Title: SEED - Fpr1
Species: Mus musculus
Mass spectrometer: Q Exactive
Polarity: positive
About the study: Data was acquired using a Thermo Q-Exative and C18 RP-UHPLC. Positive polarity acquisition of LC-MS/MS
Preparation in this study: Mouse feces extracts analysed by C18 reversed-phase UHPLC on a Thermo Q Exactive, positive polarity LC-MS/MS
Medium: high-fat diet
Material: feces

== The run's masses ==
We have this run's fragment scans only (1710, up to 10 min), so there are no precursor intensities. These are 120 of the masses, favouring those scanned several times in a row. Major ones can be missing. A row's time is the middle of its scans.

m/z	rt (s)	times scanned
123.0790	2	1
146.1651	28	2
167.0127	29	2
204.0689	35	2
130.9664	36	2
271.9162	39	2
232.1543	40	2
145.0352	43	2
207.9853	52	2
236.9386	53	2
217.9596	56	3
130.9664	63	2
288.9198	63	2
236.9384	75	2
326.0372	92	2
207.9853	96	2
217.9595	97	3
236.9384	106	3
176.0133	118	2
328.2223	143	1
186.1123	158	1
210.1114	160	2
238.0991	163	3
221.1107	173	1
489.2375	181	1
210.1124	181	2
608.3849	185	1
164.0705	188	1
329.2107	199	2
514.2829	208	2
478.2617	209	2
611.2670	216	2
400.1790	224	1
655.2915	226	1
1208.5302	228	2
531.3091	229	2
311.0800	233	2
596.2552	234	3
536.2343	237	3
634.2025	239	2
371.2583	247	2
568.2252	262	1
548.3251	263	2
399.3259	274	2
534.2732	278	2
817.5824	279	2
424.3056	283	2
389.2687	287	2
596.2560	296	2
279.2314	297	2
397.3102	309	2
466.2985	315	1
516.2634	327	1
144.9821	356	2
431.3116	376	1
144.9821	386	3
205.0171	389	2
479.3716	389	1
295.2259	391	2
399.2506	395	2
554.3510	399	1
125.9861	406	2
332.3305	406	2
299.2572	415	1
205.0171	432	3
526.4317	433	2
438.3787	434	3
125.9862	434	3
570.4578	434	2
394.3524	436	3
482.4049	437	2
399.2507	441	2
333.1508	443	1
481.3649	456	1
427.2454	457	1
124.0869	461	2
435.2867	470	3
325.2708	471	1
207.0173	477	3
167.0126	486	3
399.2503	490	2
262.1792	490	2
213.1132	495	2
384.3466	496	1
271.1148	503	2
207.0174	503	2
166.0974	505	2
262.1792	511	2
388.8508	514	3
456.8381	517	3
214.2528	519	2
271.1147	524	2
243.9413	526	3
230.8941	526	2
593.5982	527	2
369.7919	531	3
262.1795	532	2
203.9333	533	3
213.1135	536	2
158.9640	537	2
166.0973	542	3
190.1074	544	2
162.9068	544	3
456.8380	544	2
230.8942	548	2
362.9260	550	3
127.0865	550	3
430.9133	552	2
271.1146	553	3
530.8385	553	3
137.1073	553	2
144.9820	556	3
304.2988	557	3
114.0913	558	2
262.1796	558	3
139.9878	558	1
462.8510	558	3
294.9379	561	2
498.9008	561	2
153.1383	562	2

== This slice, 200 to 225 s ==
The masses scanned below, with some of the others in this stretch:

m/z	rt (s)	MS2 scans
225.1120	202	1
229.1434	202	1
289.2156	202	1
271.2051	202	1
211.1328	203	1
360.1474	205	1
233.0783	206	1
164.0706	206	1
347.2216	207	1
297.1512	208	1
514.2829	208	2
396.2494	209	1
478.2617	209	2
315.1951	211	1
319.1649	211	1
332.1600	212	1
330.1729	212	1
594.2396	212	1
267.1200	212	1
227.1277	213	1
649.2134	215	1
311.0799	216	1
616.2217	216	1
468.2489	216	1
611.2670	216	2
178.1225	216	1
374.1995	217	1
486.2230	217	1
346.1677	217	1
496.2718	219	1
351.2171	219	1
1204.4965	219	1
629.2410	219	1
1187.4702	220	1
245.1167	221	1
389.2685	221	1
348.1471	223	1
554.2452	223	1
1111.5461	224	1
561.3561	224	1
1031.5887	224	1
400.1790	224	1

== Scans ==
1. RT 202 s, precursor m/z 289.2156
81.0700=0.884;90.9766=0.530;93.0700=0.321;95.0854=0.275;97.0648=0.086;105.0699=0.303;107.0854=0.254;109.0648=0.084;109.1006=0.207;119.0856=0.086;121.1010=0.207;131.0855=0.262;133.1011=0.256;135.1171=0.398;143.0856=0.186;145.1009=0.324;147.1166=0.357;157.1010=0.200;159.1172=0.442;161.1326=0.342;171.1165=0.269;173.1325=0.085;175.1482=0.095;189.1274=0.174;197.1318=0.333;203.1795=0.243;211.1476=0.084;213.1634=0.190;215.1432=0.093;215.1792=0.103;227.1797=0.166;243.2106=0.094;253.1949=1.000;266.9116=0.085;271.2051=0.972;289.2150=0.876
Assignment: Composition C19H29O2+; not identified further. Likely class: Steroids and steroid derivatives.
Peak formulas, by exact mass:
  81.0700 C6H9+
  93.0700 C7H9+
  95.0854 C7H11+
  97.0648 C6H9O+
  105.0699 C8H9+
  107.0854 C8H11+
  109.0648 C7H9O+
  109.1006 C8H13+
  119.0856 C9H11+
  121.1010 C9H13+
  131.0855 C10H11+
  133.1011 C10H13+
  135.1171 C10H15+
  143.0856 C11H11+
  145.1009 C11H13+
  147.1166 C11H15+
  157.1010 C12H13+
  159.1172 C12H15+
  161.1326 C12H17+
  171.1165 C13H15+
  173.1325 C13H17+
  175.1482 C13H19+
  189.1274 C13H17O+
  203.1795 C15H23+ loss of C4H6O2
  211.1476 C16H19+
  213.1634 C16H21+ loss of C3H8O2
  215.1432 C15H19O+ loss of C4H10O
  215.1792 C16H23+ loss of C3H6O2
  227.1797 C17H23+ loss of C2H6O2
  243.2106 C18H27+ loss of CH2O2
  253.1949 C19H25+ loss of 2 H2O
  271.2051 C19H27O+ loss of H2O
  289.2150 C19H29O2+ (precursor)
Structure candidates, most likely first:
  0.41 Dehydroepiandrosterone, CC12CCC3C(CC=C4CC(O)CCC43C)C1CCC2=O as [M+H]+
  0.11 CC12CCC3C(CCC4=CCC(O)CC43C)C1CCC2=O as [M+H]+
  0.06 beta-AET, CC12CCC(O)CC1=CC(O)C1C2CCC2(C)C(O)CCC12 as [M+H-H2O]+
  0.42 other

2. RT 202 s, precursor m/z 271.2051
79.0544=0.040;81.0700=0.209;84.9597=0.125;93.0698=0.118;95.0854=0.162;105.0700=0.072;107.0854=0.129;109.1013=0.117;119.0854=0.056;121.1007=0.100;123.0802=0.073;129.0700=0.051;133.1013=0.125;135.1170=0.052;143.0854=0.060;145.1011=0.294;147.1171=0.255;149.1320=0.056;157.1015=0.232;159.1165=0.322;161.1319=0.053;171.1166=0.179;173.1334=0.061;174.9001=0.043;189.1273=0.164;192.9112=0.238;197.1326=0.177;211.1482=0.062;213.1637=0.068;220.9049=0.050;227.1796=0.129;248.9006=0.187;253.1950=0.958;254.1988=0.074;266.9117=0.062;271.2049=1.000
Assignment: Composition C19H27O+; not identified further. Likely class: Steroids and steroid derivatives.
Peak formulas, by exact mass:
  79.0544 C6H7+
  81.0700 C6H9+
  93.0698 C7H9+
  95.0854 C7H11+
  105.0700 C8H9+
  107.0854 C8H11+
  109.1013 C8H13+
  119.0854 C9H11+
  121.1007 C9H13+
  123.0802 C8H11O+
  129.0700 C10H9+
  133.1013 C10H13+
  135.1170 C10H15+
  143.0854 C11H11+
  145.1011 C11H13+
  147.1171 C11H15+
  149.1320 C11H17+
  157.1015 C12H13+
  159.1165 C12H15+
  161.1319 C12H17+
  171.1166 C13H15+
  173.1334 C13H17+ loss of C6H10O
  189.1273 C13H17O+ loss of C6H10
  197.1326 C15H17+ loss of C4H10O
  211.1482 C16H19+ loss of C3H8O
  213.1637 C16H21+ loss of C3H6O
  227.1796 C17H23+ loss of C2H4O
  253.1950 C19H25+ loss of H2O
  271.2049 C19H27O+ (precursor)

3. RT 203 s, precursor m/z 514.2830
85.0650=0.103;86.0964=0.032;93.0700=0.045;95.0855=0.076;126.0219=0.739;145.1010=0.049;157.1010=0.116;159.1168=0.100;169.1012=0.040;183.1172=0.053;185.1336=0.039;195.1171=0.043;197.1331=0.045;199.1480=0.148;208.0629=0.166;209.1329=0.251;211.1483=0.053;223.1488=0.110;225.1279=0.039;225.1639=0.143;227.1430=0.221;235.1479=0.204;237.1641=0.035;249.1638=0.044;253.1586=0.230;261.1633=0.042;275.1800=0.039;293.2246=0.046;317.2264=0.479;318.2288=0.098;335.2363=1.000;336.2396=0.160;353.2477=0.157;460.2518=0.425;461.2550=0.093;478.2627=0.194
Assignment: [M+H]+ of C26H43NO7S; best candidate, uncertain: 7-oxo-taurodeoxycholate, CC(CCC(=O)NCCS(=O)(=O)O)C1CCC2C3C(=O)CC4CC(O)CCC4(C)C3CC(O)C12C. Likely class: Steroids and steroid derivatives.
Peak formulas, by exact mass:
  85.0650 C5H9O+
  93.0700 C7H9+
  95.0855 C7H11+
  126.0219 C2H8NO3S+
  145.1010 C11H13+
  157.1010 C12H13+
  159.1168 C12H15+
  183.1172 C14H15+
  195.1171 C15H15+
  197.1331 C15H17+
  199.1480 C15H19+
  208.0629 C7H14NO4S+
  209.1329 C16H17+
  211.1483 C16H19+
  223.1488 C17H19+
  225.1639 C17H21+
  227.1430 C16H19O+
  235.1479 C18H19+
  249.1638 C19H21+
  253.1586 C18H21O+
  261.1633 C20H21+
  317.2264 C24H29+
  335.2363 C24H31O+
  353.2477 C24H33O2+
  460.2518 C26H38NO4S+ loss of 3 H2O
  478.2627 C26H40NO5S+ loss of 2 H2O
Structure candidates for C26H43NO7S [M+H]+, most likely first:
  0.54 7-oxo-taurodeoxycholate, CC(CCC(=O)NCCS(=O)(=O)O)C1CCC2C3C(=O)CC4CC(O)CCC4(C)C3CC(O)C12C
  0.46 other

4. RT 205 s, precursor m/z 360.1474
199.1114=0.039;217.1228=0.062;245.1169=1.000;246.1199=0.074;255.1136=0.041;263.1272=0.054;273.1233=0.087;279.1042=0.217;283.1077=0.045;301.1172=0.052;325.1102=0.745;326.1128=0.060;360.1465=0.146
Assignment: C16H26NO6S+; most likely C16H22O6S as [M+NH4]+. No structure assigned.
Peak formulas, by exact mass:
  217.1228 C14H17O2+
  245.1169 C15H17O3+
  263.1272 C15H19O4+
  279.1042 C15H19O3S+
  325.1102 C16H21O5S+ loss of H2O + NH3
  360.1465 C16H26NO6S+ (precursor)
Structure candidates for C16H22O6S [M+NH4]+, most likely first:
  0.15 C=C1CC(O)C2C(CS(=O)OC)C(=O)OC2C2C(C)C(=O)CC12
  0.07 CC1CC2OC(=O)C(CS(C)(=O)=O)C2C(O)C2(C)C(=O)C=CC12
  0.07 C=C1CC(O)C2C(CS(C)(=O)=O)C(=O)OC2C2C(C)C(=O)CC12
  0.71 other

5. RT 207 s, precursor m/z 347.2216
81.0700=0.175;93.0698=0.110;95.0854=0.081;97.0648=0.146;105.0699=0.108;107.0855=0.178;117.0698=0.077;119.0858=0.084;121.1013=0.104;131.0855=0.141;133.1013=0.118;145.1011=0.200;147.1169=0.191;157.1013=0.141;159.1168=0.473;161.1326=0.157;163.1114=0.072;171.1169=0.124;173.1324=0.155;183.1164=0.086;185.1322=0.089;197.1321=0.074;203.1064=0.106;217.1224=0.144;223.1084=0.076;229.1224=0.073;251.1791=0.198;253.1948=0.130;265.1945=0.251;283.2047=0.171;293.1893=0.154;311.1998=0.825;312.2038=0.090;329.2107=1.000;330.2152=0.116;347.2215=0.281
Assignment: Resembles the [M+H]+ spectrum of Digitoxigenin (CC12CCC(O)CC1CCC1C2CCC2(C)C(C3=CC(=O)OC3)CCC12O, m/z 375.2530); the precursor differs by -C2H4. So [M+H]+ of C21H30O4. The link is tentative.
Peak formulas, by exact mass:
  81.0700 C6H9+
  93.0698 C7H9+
  95.0854 C7H11+
  105.0699 C8H9+
  107.0855 C8H11+
  117.0698 C9H9+
  119.0858 C9H11+
  121.1013 C9H13+
  131.0855 C10H11+
  133.1013 C10H13+
  145.1011 C11H13+
  147.1169 C11H15+
  157.1013 C12H13+
  159.1168 C12H15+
  161.1326 C12H17+
  171.1169 C13H15+
  173.1324 C13H17+
  183.1164 C14H15+
  185.1322 C14H17+
  197.1321 C15H17+
  203.1064 C13H15O2+
  217.1224 C14H17O2+
  229.1224 C15H17O2+
  251.1791 C19H23+
  265.1945 C20H25+
  293.1893 C21H25O+ loss of 3 H2O
  311.1998 C21H27O2+ loss of 2 H2O
  329.2107 C21H29O3+ loss of H2O
  347.2215 C21H31O4+ (precursor)

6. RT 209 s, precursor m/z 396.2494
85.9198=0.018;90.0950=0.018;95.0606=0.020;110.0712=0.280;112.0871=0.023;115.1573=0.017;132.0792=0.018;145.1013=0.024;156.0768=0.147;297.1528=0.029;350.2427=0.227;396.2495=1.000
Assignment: C20H34N3O5+; most likely C20H33N3O5 as [M+H]+. No structure assigned. Likely class: Carboxylic acids and derivatives.
Peak formulas, by exact mass:
  95.0606 C5H7N2+
  110.0712 C5H8N3+
  112.0871 C5H10N3+
  145.1013 C11H13+
  156.0768 C6H10N3O2+
  350.2427 C19H32N3O3+ loss of CH2O2
  396.2495 C20H34N3O5+ (precursor)
Structure candidates for C20H33N3O5 [M+H]+, most likely first:
  0.20 O=C(O)CCCCCCCCCCCCC(=O)NC(Cc1cnc[nH]1)C(=O)O (in silico)
  0.80 other

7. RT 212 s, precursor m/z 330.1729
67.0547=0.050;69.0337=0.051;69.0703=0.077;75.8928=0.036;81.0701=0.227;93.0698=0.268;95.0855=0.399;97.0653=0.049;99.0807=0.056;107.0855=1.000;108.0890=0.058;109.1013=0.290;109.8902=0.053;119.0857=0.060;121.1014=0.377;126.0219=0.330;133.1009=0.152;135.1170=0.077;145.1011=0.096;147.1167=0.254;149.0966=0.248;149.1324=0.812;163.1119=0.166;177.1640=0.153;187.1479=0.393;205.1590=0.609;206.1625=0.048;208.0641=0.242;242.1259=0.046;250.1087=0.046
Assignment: Best ion formula, uncertain: C16H28NO4S+. The call may need more than this one scan.
Peak formulas, by exact mass:
  67.0547 C5H7+
  69.0337 C4H5O+
  69.0703 C5H9+
  81.0701 C6H9+
  93.0698 C7H9+
  95.0855 C7H11+
  97.0653 C6H9O+
  99.0807 C6H11O+
  107.0855 C8H11+
  109.1013 C8H13+
  119.0857 C9H11+
  121.1014 C9H13+
  133.1009 C10H13+
  135.1170 C10H15+
  145.1011 C11H13+
  147.1167 C11H15+
  149.0966 C10H13O+
  149.1324 C11H17+
  163.1119 C11H15O+
  177.1640 C13H21+
  187.1479 C14H19+
  205.1590 C14H21O+
  208.0641 C7H14NO4S+

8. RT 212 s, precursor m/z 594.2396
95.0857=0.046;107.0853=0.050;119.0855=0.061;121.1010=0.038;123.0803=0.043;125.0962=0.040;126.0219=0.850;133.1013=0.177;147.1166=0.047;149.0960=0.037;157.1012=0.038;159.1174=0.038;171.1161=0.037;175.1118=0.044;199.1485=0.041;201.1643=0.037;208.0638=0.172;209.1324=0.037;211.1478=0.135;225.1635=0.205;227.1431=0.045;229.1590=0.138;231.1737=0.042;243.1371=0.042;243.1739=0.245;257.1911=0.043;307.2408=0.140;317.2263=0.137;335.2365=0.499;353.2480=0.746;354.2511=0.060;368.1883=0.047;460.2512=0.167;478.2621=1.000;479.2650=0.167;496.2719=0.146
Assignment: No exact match. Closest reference: a known compound, CC(CCC(=O)NCCS(=O)(=O)O)C1CCC2C3CCC4CC(OS(=O)(=O)O)CCC4(C)C3CC(O)C12C ([M+H]+ 580.2609), shifted by +13.9793 (+O -H2). That gives C26H43NO10S2 ([M+H]+). Treat the relationship as a lead only.
Peak formulas, by exact mass:
  107.0853 C8H11+
  121.1010 C9H13+
  126.0219 C2H8NO3S+
  133.1013 C10H13+
  147.1166 C11H15+
  149.0960 C10H13O+
  159.1174 C12H15+
  175.1118 C12H15O+
  201.1643 C15H21+
  208.0638 C7H14NO4S+
  211.1478 C16H19+
  225.1635 C17H21+
  227.1431 C16H19O+
  229.1590 C16H21O+
  231.1737 C16H23O+
  243.1371 C16H19O2+
  243.1739 C17H23O+
  335.2365 C24H31O+
  353.2480 C24H33O2+
  368.1883 C19H30NO4S+

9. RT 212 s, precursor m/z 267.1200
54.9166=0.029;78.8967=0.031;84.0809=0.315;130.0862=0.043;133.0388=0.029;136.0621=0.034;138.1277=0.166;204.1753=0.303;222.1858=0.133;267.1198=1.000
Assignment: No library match. Formula: undetermined. Low-mass fragments fit 136.0621 C5H6N5+, 130.0862 C6H12NO2+, 84.0809 C5H10N+. Commonly read as 84.0809 (lysine or pipecolate immonium), though other structures fit.

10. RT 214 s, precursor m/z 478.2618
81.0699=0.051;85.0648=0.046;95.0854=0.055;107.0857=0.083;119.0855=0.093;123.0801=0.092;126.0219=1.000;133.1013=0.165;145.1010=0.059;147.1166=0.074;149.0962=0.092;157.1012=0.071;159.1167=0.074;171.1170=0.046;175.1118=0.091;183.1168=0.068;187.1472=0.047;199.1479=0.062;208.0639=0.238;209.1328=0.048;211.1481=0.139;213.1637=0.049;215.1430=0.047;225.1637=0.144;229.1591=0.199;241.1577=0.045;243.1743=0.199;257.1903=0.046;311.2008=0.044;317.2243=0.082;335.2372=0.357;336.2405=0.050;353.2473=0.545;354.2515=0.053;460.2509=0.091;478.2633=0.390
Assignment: Appears at about the same time as scan 3, and the two masses fit one molecule, C26H43NO7S, as [M+H]+ there and [M+H-2H2O]+ here. That would make the ion C26H40NO5S+.
Peak formulas, by exact mass:
  81.0699 C6H9+
  85.0648 C5H9O+
  95.0854 C7H11+
  107.0857 C8H11+
  119.0855 C9H11+
  123.0801 C8H11O+
  126.0219 C2H8NO3S+
  133.1013 C10H13+
  145.1010 C11H13+
  147.1166 C11H15+
  149.0962 C10H13O+
  157.1012 C12H13+
  159.1167 C12H15+
  171.1170 C13H15+
  175.1118 C12H15O+
  183.1168 C14H15+
  187.1472 C14H19+
  199.1479 C15H19+
  208.0639 C7H14NO4S+
  209.1328 C16H17+
  211.1481 C16H19+
  213.1637 C16H21+
  215.1430 C15H19O+
  225.1637 C17H21+
  229.1591 C16H21O+
  243.1743 C17H23O+
  335.2372 C24H31O+
  353.2473 C24H33O2+
  460.2509 C26H38NO4S+ loss of H2O
  478.2633 C26H40NO5S+ (precursor)

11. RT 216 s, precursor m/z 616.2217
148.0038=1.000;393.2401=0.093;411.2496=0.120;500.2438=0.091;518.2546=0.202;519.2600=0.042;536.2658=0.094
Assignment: Appears at about the same time as scan 8, and the two masses fit one molecule, C26H43NO10S2, as [M+H]+ there and [M+Na]+ here. So this ion is probably C26H43NNaO10S2+.
Peak formulas, by exact mass:
  411.2496 C24H36NaO4+
  518.2546 C26H41NNaO6S+ loss of H2O4S
  536.2658 C26H43NNaO7S+ loss of SO3
Structure candidates for C26H43NO10S2 [M+Na]+, most likely first:
  0.13 CC(CCC(=O)NCCS(=O)(=O)O)C1CCC2C3C(=O)CC4CC(OS(=O)(=O)O)CCC4(C)C3CC(O)C12C (in silico)
  0.87 other

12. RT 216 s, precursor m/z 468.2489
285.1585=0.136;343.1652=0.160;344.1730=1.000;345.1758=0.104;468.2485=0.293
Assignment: Composition C26H34N3O5+; not identified further. May be an in-source fragment.
Peak formulas, by exact mass:
  343.1652 C19H23N2O4+
  344.1730 C19H24N2O4+•
  468.2485 C26H34N3O5+ (precursor)

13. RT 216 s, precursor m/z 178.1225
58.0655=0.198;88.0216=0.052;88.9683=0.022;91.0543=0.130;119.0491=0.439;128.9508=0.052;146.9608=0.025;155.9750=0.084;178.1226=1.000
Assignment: Composition C11H16NO+; not identified further.
Peak formulas, by exact mass:
  58.0655 C3H8N+
  91.0543 C7H7+ loss of C4H9NO
  119.0491 C8H7O+ loss of C3H9N
  178.1226 C11H16NO+ (precursor)
Structure candidates for C11H16NO [M]+, most likely first:
  0.28 (2-formylphenyl)methyl-trimethylazanium, C[N+](C)(C)Cc1ccccc1C=O
  0.17 trimethyl(phenacyl)azanium, C[N+](C)(C)CC(=O)c1ccccc1
  0.11 (3-formylphenyl)methyl-trimethylazanium, C[N+](C)(C)Cc1cccc(C=O)c1
  0.07 (4-formylphenyl)methyl-trimethylazanium, C[N+](C)(C)Cc1ccc(C=O)cc1
  0.37 other

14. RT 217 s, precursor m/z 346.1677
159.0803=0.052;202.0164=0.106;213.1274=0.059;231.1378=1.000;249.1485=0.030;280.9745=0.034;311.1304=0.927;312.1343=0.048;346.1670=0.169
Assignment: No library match. Tentative formulas, best first: C16H28NO5S+ 0.69; C19H25ClN3O+ 0.31. The first would be C16H27NO5S as [M+H]+. Assuming C16H28NO5S+: fragment formulas: 311.1304 C16H23O4S+, 231.1378 C15H19O2+, 213.1274 C15H17O+, 202.0164 C7H8NO4S+, 159.0803 C11H11O+. Mass differences fit H2O + NH3 to 311.1304.

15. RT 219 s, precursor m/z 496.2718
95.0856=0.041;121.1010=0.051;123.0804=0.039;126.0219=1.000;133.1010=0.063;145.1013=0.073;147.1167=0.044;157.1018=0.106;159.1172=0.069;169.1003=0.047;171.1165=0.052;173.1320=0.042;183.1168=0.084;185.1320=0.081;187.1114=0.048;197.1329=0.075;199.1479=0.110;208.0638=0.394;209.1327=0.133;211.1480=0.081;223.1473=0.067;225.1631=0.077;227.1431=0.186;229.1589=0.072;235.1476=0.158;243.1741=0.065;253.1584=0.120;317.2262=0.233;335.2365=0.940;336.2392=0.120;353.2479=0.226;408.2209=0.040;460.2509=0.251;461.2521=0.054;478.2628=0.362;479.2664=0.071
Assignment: Composition C26H42NO6S+; not identified further. Likely class: Steroids and steroid derivatives.
Peak formulas, by exact mass:
  95.0856 C7H11+
  121.1010 C9H13+
  126.0219 C2H8NO3S+
  133.1010 C10H13+
  145.1013 C11H13+
  147.1167 C11H15+
  157.1018 C12H13+
  159.1172 C12H15+
  169.1003 C13H13+
  171.1165 C13H15+
  173.1320 C13H17+
  183.1168 C14H15+
  185.1320 C14H17+
  187.1114 C13H15O+
  197.1329 C15H17+
  199.1479 C15H19+
  208.0638 C7H14NO4S+
  209.1327 C16H17+
  211.1480 C16H19+
  223.1473 C17H19+
  225.1631 C17H21+
  227.1431 C16H19O+
  229.1589 C16H21O+
  235.1476 C18H19+
  243.1741 C17H23O+
  253.1584 C18H21O+
  317.2262 C24H29+
  335.2365 C24H31O+
  353.2479 C24H33O2+
  408.2209 C22H34NO4S+ loss of C4H8O2
  460.2509 C26H38NO4S+ loss of 2 H2O
  478.2628 C26H40NO5S+ loss of H2O

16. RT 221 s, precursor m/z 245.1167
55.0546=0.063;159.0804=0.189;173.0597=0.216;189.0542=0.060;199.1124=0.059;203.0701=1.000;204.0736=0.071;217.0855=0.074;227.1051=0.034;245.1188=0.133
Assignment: Composition C15H17O3+; not identified further.
Peak formulas, by exact mass:
  55.0546 C4H7+
  159.0804 C11H11O+ loss of C4H6O2
  173.0597 C11H9O2+ loss of C4H8O
  189.0542 C11H9O3+ loss of C4H8
  199.1124 C14H15O+ loss of CH2O2
  203.0701 C12H11O3+ loss of C3H6
  217.0855 C13H13O3+ loss of C2H4
  245.1188 C15H17O3+ (precursor)

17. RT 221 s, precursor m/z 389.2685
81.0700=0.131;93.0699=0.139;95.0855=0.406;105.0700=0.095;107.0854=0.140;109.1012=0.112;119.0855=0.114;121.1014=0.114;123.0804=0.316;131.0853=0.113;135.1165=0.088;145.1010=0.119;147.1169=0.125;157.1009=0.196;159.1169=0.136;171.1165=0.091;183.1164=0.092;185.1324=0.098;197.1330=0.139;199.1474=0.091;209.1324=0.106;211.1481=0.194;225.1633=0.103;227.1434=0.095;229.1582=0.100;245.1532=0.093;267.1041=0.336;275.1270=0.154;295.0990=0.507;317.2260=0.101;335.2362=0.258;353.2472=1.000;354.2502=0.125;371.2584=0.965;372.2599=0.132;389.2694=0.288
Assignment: Composition C24H37O4+; not identified further. Likely class: Steroids and steroid derivatives.
Peak formulas, by exact mass:
  81.0700 C6H9+
  93.0699 C7H9+
  95.0855 C7H11+
  105.0700 C8H9+
  107.0854 C8H11+
  109.1012 C8H13+
  119.0855 C9H11+
  121.1014 C9H13+
  123.0804 C8H11O+
  131.0853 C10H11+
  135.1165 C10H15+
  145.1010 C11H13+
  147.1169 C11H15+
  157.1009 C12H13+
  159.1169 C12H15+
  171.1165 C13H15+
  183.1164 C14H15+
  185.1324 C14H17+
  197.1330 C15H17+
  199.1474 C15H19+
  209.1324 C16H17+
  211.1481 C16H19+
  225.1633 C17H21+
  227.1434 C16H19O+
  229.1582 C16H21O+
  245.1532 C16H21O2+
  275.1270 C16H19O4+
  317.2260 C24H29+
  335.2362 C24H31O+ loss of 3 H2O
  353.2472 C24H33O2+ loss of 2 H2O
  371.2584 C24H35O3+ loss of H2O
  389.2694 C24H37O4+ (precursor)
Structure candidates, most likely first:
  0.06 9(11),(5beta)-Cholenic acid-3alpha-ol-12-one, CC(CCC(=O)O)C1CCC2C3CCC4CC(O)CCC4(C)C3=CC(=O)C12C as [M+H]+
  0.05 3beta,7alpha,12alpha-Trihydroxychol-5-en-24-oic Acid, CC(CCC(=O)O)C1CCC2C3C(O)C=C4CC(O)CCC4(C)C3CC(O)C12C as [M+H-H2O]+
  0.89 other

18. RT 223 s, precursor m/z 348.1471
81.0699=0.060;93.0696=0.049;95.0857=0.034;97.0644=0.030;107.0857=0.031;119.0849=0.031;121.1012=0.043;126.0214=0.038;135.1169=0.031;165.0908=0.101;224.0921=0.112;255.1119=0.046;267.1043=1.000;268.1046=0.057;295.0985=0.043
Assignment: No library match. Tentative formulas, best first: C15H26NO6S+ 0.26. Low-mass fragments fit 81.0699 C6H9+.

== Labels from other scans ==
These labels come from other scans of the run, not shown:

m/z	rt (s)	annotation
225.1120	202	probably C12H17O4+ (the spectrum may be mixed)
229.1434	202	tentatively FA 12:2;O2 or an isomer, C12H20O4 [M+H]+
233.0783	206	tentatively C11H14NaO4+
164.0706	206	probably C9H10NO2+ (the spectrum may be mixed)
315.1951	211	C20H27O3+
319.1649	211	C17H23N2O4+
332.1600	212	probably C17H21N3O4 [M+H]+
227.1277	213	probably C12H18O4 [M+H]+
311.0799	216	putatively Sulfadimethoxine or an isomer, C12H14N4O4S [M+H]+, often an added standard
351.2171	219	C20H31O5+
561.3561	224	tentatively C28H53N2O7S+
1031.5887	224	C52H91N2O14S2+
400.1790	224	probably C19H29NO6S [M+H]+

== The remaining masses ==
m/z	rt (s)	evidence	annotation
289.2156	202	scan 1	C19H29O2+
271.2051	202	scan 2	C19H27O+
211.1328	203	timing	probably [M+H-H2O]+ of the molecule that gives 229.1434 (tentatively FA 12:2;O2 or an isomer)
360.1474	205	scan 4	probably C16H22O6S [M+NH4]+
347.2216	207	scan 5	probably C21H30O4 [M+H]+
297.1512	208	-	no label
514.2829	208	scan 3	tentatively 7-oxo-taurodeoxycholate, C26H43NO7S [M+H]+
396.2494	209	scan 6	probably C20H33N3O5 [M+H]+
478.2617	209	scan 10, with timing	probably [M+H-2H2O]+ of the molecule that gives 514.2829 (tentatively 7-oxo-taurodeoxycholate)
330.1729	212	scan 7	tentatively C16H28NO4S+
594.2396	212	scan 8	probably C26H43NO10S2 [M+H]+
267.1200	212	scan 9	no label
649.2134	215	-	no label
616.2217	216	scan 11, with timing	probably [M+Na]+ of the molecule that gives 594.2396 (C26H43NO10S2)
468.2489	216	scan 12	probably C26H34N3O5+
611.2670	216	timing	probably [M+NH4]+ of the molecule that gives 594.2396 (C26H43NO10S2)
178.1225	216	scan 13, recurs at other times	C11H16NO+ (perhaps background, or a peak's tail)
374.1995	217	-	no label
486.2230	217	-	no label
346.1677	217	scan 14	no label
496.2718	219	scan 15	C26H42NO6S+
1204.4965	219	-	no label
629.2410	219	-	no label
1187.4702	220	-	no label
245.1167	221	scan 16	C15H17O3+
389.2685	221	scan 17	C24H37O4+
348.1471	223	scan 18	no label
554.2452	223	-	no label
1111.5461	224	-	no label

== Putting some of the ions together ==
- At 202 s, 2 masses probably come from one molecule, tentatively FA 12:2;O2 or an isomer (C12H20O4): 229.1434 [M+H]+ and 211.1328 [M+H-H2O]+.
- At 208 s, 2 masses probably come from one molecule, tentatively 7-oxo-taurodeoxycholate (C26H43NO7S): 514.2829 [M+H]+ and 478.2617 [M+H-2H2O]+.
- At 212 s, 3 masses probably come from one molecule, C26H43NO10S2: 594.2396 [M+H]+, 616.2217 [M+Na]+ and 611.2670 [M+NH4]+.